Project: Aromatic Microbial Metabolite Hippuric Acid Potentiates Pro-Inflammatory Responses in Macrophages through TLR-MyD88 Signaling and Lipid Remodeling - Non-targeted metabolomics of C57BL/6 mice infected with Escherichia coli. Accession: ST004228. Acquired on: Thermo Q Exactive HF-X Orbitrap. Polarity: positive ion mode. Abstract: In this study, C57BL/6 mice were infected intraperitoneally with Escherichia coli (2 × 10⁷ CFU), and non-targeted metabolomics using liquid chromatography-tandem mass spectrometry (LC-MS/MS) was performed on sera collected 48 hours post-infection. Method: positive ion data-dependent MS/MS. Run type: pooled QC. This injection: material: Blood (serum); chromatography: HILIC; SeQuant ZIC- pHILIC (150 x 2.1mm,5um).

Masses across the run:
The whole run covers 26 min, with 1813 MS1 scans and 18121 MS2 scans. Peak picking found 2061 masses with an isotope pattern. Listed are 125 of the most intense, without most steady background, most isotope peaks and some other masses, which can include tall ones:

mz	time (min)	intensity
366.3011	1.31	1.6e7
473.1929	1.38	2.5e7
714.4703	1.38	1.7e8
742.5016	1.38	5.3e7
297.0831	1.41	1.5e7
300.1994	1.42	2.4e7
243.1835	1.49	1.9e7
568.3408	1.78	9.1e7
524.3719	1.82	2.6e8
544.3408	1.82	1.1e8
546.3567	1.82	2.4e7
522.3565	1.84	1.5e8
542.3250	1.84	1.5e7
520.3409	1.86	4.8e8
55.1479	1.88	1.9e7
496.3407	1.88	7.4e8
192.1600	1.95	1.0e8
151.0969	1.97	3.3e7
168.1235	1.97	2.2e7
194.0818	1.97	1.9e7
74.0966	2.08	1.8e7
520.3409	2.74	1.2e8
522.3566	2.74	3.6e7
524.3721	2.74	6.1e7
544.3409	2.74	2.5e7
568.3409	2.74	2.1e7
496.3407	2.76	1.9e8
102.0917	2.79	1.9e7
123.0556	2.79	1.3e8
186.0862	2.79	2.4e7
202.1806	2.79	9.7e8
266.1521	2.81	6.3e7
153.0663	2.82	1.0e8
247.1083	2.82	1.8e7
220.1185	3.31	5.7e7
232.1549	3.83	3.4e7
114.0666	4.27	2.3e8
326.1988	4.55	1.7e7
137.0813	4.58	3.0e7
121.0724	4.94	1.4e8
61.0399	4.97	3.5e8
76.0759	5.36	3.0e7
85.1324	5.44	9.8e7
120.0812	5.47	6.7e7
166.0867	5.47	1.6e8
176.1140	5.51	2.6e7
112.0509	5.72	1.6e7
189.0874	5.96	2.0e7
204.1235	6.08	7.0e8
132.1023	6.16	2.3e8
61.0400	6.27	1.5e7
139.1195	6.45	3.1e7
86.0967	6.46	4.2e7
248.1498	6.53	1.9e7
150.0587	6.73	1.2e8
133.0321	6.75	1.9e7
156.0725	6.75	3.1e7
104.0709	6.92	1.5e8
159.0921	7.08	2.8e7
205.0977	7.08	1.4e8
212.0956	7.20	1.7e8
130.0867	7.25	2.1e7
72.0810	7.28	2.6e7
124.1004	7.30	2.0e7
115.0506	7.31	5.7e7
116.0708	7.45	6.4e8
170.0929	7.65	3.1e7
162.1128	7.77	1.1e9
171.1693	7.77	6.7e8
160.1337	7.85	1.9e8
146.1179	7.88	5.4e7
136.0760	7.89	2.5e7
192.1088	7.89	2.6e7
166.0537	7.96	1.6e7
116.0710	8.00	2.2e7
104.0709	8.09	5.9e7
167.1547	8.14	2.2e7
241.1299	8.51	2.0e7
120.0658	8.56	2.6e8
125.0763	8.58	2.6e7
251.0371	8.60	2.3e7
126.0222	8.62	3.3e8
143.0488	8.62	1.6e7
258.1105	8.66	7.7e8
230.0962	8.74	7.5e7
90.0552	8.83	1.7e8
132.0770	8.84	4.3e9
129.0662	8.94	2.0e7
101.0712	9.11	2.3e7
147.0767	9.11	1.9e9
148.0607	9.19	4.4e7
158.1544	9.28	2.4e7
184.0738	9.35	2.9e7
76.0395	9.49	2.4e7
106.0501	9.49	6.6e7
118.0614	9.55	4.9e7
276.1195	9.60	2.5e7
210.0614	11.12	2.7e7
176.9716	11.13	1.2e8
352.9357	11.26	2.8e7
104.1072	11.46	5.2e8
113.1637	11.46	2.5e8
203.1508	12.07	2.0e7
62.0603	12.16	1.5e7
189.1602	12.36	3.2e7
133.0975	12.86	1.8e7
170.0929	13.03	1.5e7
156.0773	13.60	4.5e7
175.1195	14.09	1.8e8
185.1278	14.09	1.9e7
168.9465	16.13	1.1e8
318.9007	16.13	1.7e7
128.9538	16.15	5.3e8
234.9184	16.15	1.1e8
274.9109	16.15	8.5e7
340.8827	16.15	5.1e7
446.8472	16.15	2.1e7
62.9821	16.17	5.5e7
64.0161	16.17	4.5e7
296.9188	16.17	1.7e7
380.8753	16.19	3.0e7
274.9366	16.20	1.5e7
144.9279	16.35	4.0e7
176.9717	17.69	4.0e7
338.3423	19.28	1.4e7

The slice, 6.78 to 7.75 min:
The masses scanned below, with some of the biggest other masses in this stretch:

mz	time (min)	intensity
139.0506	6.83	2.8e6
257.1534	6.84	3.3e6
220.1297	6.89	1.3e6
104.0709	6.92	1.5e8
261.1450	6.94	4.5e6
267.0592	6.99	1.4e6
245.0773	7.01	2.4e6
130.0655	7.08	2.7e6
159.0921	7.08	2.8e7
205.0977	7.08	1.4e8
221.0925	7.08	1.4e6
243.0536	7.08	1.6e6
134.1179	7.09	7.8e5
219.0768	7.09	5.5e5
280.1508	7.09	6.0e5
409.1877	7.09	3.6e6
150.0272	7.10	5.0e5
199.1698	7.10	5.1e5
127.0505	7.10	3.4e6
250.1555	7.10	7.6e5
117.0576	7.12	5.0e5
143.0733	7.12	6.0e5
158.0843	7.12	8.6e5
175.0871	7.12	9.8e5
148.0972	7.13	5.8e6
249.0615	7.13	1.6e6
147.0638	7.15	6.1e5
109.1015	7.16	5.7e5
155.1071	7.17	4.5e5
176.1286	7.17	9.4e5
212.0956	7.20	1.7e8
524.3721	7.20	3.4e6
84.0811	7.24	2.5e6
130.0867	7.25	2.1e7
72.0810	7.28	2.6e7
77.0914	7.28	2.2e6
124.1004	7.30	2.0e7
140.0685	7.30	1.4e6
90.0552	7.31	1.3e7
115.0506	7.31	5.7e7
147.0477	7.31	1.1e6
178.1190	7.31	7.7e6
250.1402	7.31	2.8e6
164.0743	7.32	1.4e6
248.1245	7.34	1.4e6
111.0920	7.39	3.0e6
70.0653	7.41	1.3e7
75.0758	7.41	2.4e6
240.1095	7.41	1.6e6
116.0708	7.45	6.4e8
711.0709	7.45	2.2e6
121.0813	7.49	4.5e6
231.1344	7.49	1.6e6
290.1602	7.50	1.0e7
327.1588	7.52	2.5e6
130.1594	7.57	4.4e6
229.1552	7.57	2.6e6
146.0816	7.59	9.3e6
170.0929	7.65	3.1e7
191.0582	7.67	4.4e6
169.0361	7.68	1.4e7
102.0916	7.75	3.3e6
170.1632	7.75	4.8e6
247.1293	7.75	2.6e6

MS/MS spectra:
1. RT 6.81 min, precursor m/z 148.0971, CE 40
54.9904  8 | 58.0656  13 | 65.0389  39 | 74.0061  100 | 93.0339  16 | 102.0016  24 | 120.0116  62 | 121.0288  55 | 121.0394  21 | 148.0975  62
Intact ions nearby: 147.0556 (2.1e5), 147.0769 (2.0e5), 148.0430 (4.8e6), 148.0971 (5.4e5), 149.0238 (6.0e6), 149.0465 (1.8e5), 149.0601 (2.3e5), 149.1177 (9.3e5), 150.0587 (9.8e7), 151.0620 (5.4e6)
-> Tentative composition C6H14NO3+. This ion alone may not settle the call. Some main peaks are unassigned, so the spectrum may be mixed. The spectrum may be mixed.

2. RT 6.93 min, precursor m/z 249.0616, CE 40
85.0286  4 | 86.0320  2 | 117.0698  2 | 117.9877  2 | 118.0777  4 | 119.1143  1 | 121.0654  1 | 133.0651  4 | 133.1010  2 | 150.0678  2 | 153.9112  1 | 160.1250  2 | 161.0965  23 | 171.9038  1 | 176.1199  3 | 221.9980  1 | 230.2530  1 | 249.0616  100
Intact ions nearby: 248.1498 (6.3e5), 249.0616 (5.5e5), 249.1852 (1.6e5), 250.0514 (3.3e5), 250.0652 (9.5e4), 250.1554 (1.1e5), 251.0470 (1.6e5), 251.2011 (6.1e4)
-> Low-mass fragments fit 117.0698 C9H9+, 85.0286 C4H5O2+.

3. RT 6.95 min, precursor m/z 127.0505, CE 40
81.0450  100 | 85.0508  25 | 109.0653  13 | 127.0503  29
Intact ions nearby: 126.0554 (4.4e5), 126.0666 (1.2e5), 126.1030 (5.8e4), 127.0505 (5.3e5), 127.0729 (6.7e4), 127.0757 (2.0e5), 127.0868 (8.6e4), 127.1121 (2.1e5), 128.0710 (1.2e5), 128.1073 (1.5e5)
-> Likely formula C5H6N2O2 ([M+H]+, ion C5H7N2O2+). The spectrum may be mixed.
Peak formulas, by exact mass: 81.0450 C4H5N2+ loss of CH2O2; 127.0503 C5H7N2O2+ precursor

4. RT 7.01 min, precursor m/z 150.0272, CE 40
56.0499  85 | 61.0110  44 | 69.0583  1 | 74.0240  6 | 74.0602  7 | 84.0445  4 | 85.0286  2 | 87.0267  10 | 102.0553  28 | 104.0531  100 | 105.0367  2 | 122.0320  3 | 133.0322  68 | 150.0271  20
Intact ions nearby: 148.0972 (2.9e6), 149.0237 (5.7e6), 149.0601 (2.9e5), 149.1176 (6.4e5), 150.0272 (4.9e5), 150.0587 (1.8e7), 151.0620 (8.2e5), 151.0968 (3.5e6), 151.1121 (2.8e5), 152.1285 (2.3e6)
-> Low-mass fragments fit 74.0240 C2H4NO2+. The spectrum may be mixed.

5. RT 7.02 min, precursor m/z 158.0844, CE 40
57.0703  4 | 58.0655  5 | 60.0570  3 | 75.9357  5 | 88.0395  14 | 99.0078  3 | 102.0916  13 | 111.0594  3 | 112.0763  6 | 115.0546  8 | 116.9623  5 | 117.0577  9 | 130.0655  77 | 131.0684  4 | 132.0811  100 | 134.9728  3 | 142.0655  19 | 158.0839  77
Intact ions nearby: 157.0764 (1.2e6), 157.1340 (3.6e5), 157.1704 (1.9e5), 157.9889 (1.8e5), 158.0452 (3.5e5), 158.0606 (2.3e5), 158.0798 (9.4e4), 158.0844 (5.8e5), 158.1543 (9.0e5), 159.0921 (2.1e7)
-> Low-mass fragments fit 142.0655 C10H8N+, 130.0655 C9H8N+, 115.0546 C9H7+. Possible markers: 130.0655 (indole methylene). The spectrum may be mixed.

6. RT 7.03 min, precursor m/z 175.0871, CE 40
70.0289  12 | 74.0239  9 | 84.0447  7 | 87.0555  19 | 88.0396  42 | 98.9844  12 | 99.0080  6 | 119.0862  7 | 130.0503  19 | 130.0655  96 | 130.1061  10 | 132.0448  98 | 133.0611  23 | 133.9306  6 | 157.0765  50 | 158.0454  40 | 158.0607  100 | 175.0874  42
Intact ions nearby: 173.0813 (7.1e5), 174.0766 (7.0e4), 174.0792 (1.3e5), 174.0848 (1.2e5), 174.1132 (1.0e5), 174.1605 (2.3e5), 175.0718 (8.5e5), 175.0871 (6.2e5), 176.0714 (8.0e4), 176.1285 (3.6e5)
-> The ion is C10H11N2O+.
Peak formulas, by exact mass: 70.0289 C3H4NO+; 84.0447 C4H6NO+ loss of C6H5N; 87.0555 C3H7N2O+ loss of C7H4; 119.0862 C9H11+ loss of CN2O; 130.0655 C9H8N+ loss of CH3NO; 132.0448 C8H6NO+ loss of C2H5N; 157.0765 C10H9N2+ loss of H2O; 158.0607 C10H8NO+ loss of NH3; 175.0874 C10H11N2O+ precursor

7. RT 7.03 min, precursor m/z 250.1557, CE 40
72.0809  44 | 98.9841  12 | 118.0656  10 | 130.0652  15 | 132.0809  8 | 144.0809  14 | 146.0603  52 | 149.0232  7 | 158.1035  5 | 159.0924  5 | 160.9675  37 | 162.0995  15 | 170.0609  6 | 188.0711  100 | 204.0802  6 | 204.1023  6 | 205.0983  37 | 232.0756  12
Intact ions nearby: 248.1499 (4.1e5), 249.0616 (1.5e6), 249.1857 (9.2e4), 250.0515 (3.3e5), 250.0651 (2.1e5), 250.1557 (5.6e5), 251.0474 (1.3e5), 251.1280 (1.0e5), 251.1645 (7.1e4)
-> Candidate ion formulas, none certain: C13H20N3O2+, score 0.16. Precursor loses C2H7N to 205.0983. Low-mass fragments fit 159.0924 C10H11N2+, 144.0809 C10H10N+, 132.0809 C9H10N+, 130.0652 C9H8N+, 118.0656 C8H8N+, 72.0809 C4H10N+. Possible markers: 130.0652 (indole methylene).

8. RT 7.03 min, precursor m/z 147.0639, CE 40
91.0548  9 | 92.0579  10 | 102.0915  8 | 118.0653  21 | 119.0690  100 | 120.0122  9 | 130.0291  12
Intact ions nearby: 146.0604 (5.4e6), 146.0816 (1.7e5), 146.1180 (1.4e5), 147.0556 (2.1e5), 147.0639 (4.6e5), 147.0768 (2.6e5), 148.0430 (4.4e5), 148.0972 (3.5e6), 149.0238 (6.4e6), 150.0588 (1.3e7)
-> The ion is C9H8NO+. What was isolated is the M+1 isotope of that ion. The spectrum may be mixed.

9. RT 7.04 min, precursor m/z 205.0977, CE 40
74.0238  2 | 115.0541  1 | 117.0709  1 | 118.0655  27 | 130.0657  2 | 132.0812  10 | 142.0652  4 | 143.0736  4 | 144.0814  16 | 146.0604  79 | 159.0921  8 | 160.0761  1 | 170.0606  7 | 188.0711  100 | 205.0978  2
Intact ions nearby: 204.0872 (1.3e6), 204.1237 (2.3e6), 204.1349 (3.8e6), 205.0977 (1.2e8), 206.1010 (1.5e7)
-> [M+H]+ of Tryptophan (C11H12N2O2); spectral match. [nH]1cc(CC(N)C(=O)O)c2ccccc12 The isomer O=C(O)CNCc1c[nH]c2ccccc12 fits about as well. Class: Organoheterocyclic compounds > Indoles and derivatives.
Peak formulas, by exact mass: 74.0238 C2H4NO2+; 115.0541 C9H7+ loss of C2H6N2O2; 118.0655 C8H8N+ loss of C3H5NO2; 130.0657 C9H8N+ loss of C2H5NO2; 132.0812 C9H10N+ loss of C2H3NO2; 142.0652 C10H8N+ loss of CH5NO2; 144.0814 C10H10N+ loss of CH3NO2; 146.0604 C9H8NO+ loss of C2H5NO; 159.0921 C10H11N2+ loss of CH2O2; 160.0761 C10H10NO+ loss of CH3NO; 170.0606 C11H8NO+ loss of H2O + NH3; 188.0711 C11H10NO2+ loss of NH3; 205.0978 C11H13N2O2+ precursor

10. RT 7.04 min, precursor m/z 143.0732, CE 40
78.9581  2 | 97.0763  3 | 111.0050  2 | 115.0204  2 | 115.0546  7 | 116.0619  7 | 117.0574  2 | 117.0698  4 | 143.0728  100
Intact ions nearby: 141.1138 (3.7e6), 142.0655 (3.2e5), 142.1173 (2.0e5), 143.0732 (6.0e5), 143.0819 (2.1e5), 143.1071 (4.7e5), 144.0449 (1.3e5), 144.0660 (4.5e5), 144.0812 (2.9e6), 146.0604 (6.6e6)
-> Precursor loses HCN to 116.0619. Low-mass fragments fit 115.0546 C9H7+. The spectrum may be mixed.

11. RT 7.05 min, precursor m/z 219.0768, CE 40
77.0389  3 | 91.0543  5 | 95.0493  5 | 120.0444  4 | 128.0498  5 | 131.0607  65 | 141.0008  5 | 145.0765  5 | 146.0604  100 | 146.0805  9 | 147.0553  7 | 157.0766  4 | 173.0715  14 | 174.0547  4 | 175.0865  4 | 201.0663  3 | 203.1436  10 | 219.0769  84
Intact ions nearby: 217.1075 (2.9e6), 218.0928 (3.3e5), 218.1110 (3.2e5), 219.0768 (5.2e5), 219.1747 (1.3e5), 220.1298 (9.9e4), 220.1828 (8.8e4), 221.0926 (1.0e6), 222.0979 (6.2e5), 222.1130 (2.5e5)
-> The ion is C11H11N2O3+.
Peak formulas, by exact mass: 91.0543 C7H7+; 95.0493 C6H7O+; 128.0498 C9H6N+ loss of C2H5NO3; 131.0607 C8H7N2+ loss of C3H4O3; 145.0765 C9H9N2+ loss of C2H2O3; 146.0604 C9H8NO+ loss of C2H3NO2; 147.0553 C8H7N2O+ loss of C3H4O2; 157.0766 C10H9N2+ loss of CH2O3; 173.0715 C10H9N2O+ loss of CH2O2; 219.0769 C11H11N2O3+ precursor

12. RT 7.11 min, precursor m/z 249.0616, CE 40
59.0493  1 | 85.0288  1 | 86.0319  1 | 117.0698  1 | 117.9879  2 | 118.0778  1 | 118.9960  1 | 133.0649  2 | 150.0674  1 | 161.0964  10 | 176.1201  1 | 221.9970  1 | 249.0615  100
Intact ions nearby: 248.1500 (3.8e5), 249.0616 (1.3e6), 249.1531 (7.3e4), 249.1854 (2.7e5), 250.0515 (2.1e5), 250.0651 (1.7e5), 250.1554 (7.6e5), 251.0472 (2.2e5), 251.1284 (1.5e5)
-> Elutes with scan 9, and together they fit one molecule, C11H12N2O2, as [M+H]+ there and [M+2Na-H]+ here. Going by this scan only: Low-mass fragments fit 117.0698 C9H9+, 85.0288 C4H5O2+, 59.0493 C3H7O+.

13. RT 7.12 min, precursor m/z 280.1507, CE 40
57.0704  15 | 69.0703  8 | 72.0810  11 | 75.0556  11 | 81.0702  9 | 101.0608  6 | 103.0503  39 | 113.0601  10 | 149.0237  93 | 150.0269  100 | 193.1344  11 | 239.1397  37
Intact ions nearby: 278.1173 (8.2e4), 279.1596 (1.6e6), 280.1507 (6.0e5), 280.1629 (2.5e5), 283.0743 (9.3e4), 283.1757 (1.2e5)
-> Low-mass fragments fit 113.0601 C6H9O2+, 103.0503 C3H7N2O2+, 81.0702 C6H9+, 75.0556 C2H7N2O+, 72.0810 C4H10N+, 69.0703 C5H9+, 57.0704 C4H9+.

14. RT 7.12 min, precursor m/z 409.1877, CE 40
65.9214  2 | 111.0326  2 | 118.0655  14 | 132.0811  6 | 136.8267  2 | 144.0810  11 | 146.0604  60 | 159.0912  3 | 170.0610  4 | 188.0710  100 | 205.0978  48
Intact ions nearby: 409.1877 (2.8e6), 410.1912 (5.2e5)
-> Elutes with scan 9, and the two masses fit one molecule, C11H12N2O2, as [M+H]+ there and [2M+H]+ here. So this ion is probably C22H25N4O4+.
Peak formulas, by exact mass: 118.0655 C8H8N+; 132.0811 C9H10N+; 144.0810 C10H10N+; 146.0604 C9H8NO+; 188.0710 C11H10NO2+; 205.0978 C11H13N2O2+

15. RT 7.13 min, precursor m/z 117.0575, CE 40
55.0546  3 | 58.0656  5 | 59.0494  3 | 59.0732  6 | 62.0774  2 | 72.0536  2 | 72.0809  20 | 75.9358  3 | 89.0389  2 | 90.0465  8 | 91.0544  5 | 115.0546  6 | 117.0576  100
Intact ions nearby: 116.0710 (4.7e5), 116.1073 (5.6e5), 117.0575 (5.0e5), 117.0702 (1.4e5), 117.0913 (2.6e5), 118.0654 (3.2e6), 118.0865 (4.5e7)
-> Precursor loses HCN to 90.0465. Low-mass fragments fit 89.0389 C7H5+. The spectrum may be mixed.

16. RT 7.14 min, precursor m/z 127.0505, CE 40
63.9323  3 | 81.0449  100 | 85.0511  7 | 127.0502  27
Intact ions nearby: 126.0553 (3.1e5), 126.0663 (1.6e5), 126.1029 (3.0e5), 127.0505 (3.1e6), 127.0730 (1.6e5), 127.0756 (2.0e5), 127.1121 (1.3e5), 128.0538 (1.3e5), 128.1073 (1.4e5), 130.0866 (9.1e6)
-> Likely formula C5H6N2O2 ([M+H]+, ion C5H7N2O2+).
Peak formulas, by exact mass: 81.0449 C4H5N2+ loss of CH2O2; 127.0502 C5H7N2O2+ precursor
Candidates for C5H6N2O2 [M+H]+, with the chance of each: 4-imidazoleacetic acid, O=C(O)Cc1cnc[nH]1: 0.36; 1-Imidazoleacetic acid, O=C(O)Cn1ccnc1: 0.15; none of these: 0.49

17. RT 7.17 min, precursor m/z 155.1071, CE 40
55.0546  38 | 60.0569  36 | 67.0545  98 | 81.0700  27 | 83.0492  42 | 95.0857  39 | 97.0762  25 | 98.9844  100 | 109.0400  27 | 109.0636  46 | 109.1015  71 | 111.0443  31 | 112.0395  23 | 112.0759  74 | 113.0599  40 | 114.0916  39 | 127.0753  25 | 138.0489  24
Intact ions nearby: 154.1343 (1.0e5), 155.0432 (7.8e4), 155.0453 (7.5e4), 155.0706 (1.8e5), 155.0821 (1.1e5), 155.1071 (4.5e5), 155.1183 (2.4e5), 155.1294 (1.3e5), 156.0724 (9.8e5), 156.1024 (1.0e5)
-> The ion is C9H15O2+. The spectrum may be mixed.
Peak formulas, by exact mass: 55.0546 C4H7+; 67.0545 C5H7+ loss of C4H8O2; 81.0700 C6H9+ loss of C3H6O2; 83.0492 C5H7O+ loss of C4H8O; 95.0857 C7H11+ loss of C2H4O2; 109.1015 C8H13+ loss of CH2O2; 111.0443 C6H7O2+ loss of C3H8; 113.0599 C6H9O2+ loss of C3H6; 127.0753 C7H11O2+ loss of C2H4

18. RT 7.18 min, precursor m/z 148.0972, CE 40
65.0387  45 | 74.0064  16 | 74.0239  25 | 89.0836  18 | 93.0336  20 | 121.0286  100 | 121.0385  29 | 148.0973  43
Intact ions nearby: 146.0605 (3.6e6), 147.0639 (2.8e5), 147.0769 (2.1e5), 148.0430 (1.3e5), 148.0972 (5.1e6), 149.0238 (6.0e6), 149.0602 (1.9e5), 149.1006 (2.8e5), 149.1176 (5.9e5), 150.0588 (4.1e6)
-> The ion is C6H14NO3+. Some main peaks are unassigned, so the spectrum may be mixed.

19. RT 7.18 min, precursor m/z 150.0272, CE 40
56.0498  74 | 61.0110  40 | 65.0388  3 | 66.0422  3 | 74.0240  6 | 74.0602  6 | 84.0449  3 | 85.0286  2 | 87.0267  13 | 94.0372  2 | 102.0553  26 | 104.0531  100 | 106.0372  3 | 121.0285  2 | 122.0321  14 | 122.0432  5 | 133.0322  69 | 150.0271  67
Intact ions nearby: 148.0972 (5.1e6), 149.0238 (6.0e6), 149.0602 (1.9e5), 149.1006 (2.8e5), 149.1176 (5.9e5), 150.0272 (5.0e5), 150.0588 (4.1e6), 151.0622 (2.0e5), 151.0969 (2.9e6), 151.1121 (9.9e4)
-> Low-mass fragments fit 74.0240 C2H4NO2+. The spectrum may be mixed.

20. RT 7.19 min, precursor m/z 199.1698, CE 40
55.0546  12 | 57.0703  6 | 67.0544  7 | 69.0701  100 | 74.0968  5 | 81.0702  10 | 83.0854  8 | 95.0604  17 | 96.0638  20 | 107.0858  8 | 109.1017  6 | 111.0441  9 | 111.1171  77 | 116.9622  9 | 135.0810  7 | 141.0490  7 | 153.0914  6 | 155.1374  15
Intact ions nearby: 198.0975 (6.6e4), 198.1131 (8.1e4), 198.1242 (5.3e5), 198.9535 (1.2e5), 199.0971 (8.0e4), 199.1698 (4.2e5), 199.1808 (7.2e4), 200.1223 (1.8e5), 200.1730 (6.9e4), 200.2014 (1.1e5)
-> Likely formula C12H22O2 ([M+H]+, ion C12H23O2+).
Peak formulas, by exact mass: 55.0546 C4H7+; 57.0703 C4H9+; 67.0544 C5H7+; 69.0701 C5H9+; 81.0702 C6H9+; 83.0854 C6H11+; 107.0858 C8H11+; 109.1017 C8H13+ loss of C4H10O2; 111.1171 C8H15+ loss of C4H8O2

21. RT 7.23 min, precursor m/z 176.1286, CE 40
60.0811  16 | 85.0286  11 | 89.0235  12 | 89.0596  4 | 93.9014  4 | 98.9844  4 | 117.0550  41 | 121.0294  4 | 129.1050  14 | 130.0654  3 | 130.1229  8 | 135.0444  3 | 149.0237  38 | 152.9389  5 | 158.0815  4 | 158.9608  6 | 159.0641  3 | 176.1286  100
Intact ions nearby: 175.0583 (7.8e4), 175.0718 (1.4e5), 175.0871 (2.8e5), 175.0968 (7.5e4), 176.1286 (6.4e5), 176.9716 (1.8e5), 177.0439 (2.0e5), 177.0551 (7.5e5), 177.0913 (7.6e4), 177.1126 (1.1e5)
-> The ion is C8H18NO3+.
Peak formulas, by exact mass: 60.0811 C3H10N+; 85.0286 C4H5O2+; 89.0235 C3H5O3+ loss of C5H13N; 89.0596 C4H9O2+ loss of C4H9NO; 117.0550 C5H9O3+ loss of C3H9N; 130.1229 C7H16NO+ loss of CH2O2; 176.1286 C8H18NO3+ precursor

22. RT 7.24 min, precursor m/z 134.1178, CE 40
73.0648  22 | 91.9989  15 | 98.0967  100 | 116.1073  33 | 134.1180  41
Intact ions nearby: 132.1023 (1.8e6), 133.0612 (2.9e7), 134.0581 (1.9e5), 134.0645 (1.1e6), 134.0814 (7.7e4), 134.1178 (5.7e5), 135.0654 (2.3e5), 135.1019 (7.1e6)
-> [M+H]+ of C6H15NO2; best candidate, uncertain: Diisopropanolamine, CC(O)CNCC(C)O. The spectrum may be mixed.
Peak formulas, by exact mass: 73.0648 C4H9O+ loss of C2H7NO; 98.0967 C6H12N+ loss of 2 H2O; 116.1073 C6H14NO+ loss of H2O; 134.1180 C6H16NO2+ precursor
Candidates for C6H15NO2 [M+H]+, with the chance of each: Diisopropanolamine, CC(O)CNCC(C)O: 0.66; none of these: 0.34

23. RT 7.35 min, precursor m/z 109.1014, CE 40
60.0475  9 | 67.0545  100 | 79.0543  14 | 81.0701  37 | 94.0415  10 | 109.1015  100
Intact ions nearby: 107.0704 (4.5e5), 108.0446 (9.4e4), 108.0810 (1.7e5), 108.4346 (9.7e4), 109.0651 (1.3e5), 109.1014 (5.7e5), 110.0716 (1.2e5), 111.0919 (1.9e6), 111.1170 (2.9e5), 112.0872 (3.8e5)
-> The ion is C8H13+.
Peak formulas, by exact mass: 67.0545 C5H7+ loss of C3H6; 79.0543 C6H7+ loss of C2H6; 81.0701 C6H9+ loss of C2H4; 109.1015 C8H13+ precursor

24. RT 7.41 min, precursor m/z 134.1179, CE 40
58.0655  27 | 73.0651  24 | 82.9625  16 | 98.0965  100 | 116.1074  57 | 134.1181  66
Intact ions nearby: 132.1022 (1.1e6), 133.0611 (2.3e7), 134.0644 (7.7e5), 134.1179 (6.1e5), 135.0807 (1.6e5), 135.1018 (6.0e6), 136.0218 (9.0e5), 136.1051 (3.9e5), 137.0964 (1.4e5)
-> [M+H]+ of C6H15NO2, probably Diisopropanolamine, CC(O)CNCC(C)O. Class: Organooxygen compounds. The spectrum may be mixed.
Peak formulas, by exact mass: 58.0655 C3H8N+ loss of C3H8O2; 73.0651 C4H9O+ loss of C2H7NO; 98.0965 C6H12N+ loss of 2 H2O; 116.1074 C6H14NO+ loss of H2O; 134.1181 C6H16NO2+ precursor
Candidates for C6H15NO2 [M+H]+, with the chance of each: Diisopropanolamine, CC(O)CNCC(C)O: 0.87; none of these: 0.13

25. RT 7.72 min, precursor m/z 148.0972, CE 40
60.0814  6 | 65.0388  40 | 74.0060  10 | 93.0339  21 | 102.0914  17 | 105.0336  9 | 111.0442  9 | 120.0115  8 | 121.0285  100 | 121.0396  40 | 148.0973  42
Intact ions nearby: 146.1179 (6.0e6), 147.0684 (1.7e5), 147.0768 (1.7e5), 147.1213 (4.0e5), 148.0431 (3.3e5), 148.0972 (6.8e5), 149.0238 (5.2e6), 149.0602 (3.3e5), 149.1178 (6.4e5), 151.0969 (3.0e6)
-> The ion is C6H14NO3+. Some main peaks are unassigned, so the spectrum may be mixed.

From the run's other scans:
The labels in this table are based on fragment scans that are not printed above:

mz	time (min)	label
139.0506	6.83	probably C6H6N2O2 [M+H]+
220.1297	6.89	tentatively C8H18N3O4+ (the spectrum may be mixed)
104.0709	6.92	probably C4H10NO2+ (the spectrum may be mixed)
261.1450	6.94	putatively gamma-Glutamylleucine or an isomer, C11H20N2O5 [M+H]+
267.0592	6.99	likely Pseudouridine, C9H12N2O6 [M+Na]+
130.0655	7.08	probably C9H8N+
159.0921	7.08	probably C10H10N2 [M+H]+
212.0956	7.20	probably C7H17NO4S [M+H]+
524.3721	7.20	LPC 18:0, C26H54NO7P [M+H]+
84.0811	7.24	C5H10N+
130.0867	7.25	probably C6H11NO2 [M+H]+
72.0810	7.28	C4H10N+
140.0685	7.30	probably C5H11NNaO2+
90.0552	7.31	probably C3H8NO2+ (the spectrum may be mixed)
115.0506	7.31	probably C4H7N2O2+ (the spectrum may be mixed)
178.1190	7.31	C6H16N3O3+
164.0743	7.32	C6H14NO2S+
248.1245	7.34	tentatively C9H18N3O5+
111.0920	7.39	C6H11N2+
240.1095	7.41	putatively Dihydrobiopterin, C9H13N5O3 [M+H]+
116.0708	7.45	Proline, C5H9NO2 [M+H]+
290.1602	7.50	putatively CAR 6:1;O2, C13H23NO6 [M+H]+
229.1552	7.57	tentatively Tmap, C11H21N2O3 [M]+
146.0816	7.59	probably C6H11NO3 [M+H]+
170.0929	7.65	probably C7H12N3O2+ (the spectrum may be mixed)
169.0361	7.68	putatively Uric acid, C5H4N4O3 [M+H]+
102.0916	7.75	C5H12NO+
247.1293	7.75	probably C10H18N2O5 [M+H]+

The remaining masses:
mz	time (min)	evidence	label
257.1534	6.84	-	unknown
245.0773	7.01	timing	probably [M+H]+ of the molecule that gives 267.0592 (likely Pseudouridine)
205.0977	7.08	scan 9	putatively Tryptophan or an isomer, C11H12N2O2 [M+H]+
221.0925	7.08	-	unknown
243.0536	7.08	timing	probably [M+K]+ of the molecule that gives 205.0977 (putatively Tryptophan or an isomer)
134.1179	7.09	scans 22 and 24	likely Diisopropanolamine, C6H15NO2 [M+H]+ (the spectrum may be mixed), usually a lab contaminant
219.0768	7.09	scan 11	C11H11N2O3+
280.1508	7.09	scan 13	unknown
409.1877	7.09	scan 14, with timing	probably [2M+H]+ of the molecule that gives 205.0977 (putatively Tryptophan or an isomer)
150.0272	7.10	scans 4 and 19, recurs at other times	unknown (perhaps background, or a peak's tail)
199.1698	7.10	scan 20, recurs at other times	probably C12H22O2 [M+H]+ (perhaps background, or a peak's tail)
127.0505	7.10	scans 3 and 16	probably C5H6N2O2 [M+H]+ (the spectrum may be mixed)
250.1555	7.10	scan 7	unknown
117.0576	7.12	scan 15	unknown
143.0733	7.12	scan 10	unknown
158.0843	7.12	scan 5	unknown
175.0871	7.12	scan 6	C10H11N2O+
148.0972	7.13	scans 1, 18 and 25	tentatively C6H14NO3+ (the spectrum may be mixed)
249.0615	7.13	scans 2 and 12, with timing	probably [M+2Na-H]+ of the molecule that gives 205.0977 (putatively Tryptophan or an isomer)
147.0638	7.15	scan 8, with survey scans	probably an isotope peak of 146.0604
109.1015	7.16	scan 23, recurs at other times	C8H13+ (perhaps background, or a peak's tail)
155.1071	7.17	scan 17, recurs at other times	C9H15O2+ (the spectrum may be mixed) (perhaps background, or a peak's tail)
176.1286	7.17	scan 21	C8H18NO3+
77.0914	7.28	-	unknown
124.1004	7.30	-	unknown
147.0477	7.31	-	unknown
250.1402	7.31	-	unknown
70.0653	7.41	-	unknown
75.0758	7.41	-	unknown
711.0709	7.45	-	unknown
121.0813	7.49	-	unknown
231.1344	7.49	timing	probably [2M+H]+ of the molecule that gives 116.0708 (Proline)
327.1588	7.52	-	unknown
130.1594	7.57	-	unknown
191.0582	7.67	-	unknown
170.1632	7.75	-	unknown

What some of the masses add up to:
- At 6.99 min, 2 masses probably come from one molecule, likely Pseudouridine (C9H12N2O6): 267.0592 [M+Na]+ and 245.0773 [M+H]+.
- At 7.08 min, 4 masses probably come from one molecule, putatively Tryptophan or an isomer (C11H12N2O2): 205.0977 [M+H]+, 243.0536 [M+K]+, 249.0615 [M+2Na-H]+ and 409.1877 [2M+H]+.
- At 7.45 min, 2 masses probably come from one molecule, Proline (C5H9NO2): 116.0708 [M+H]+ and 231.1344 [2M+H]+.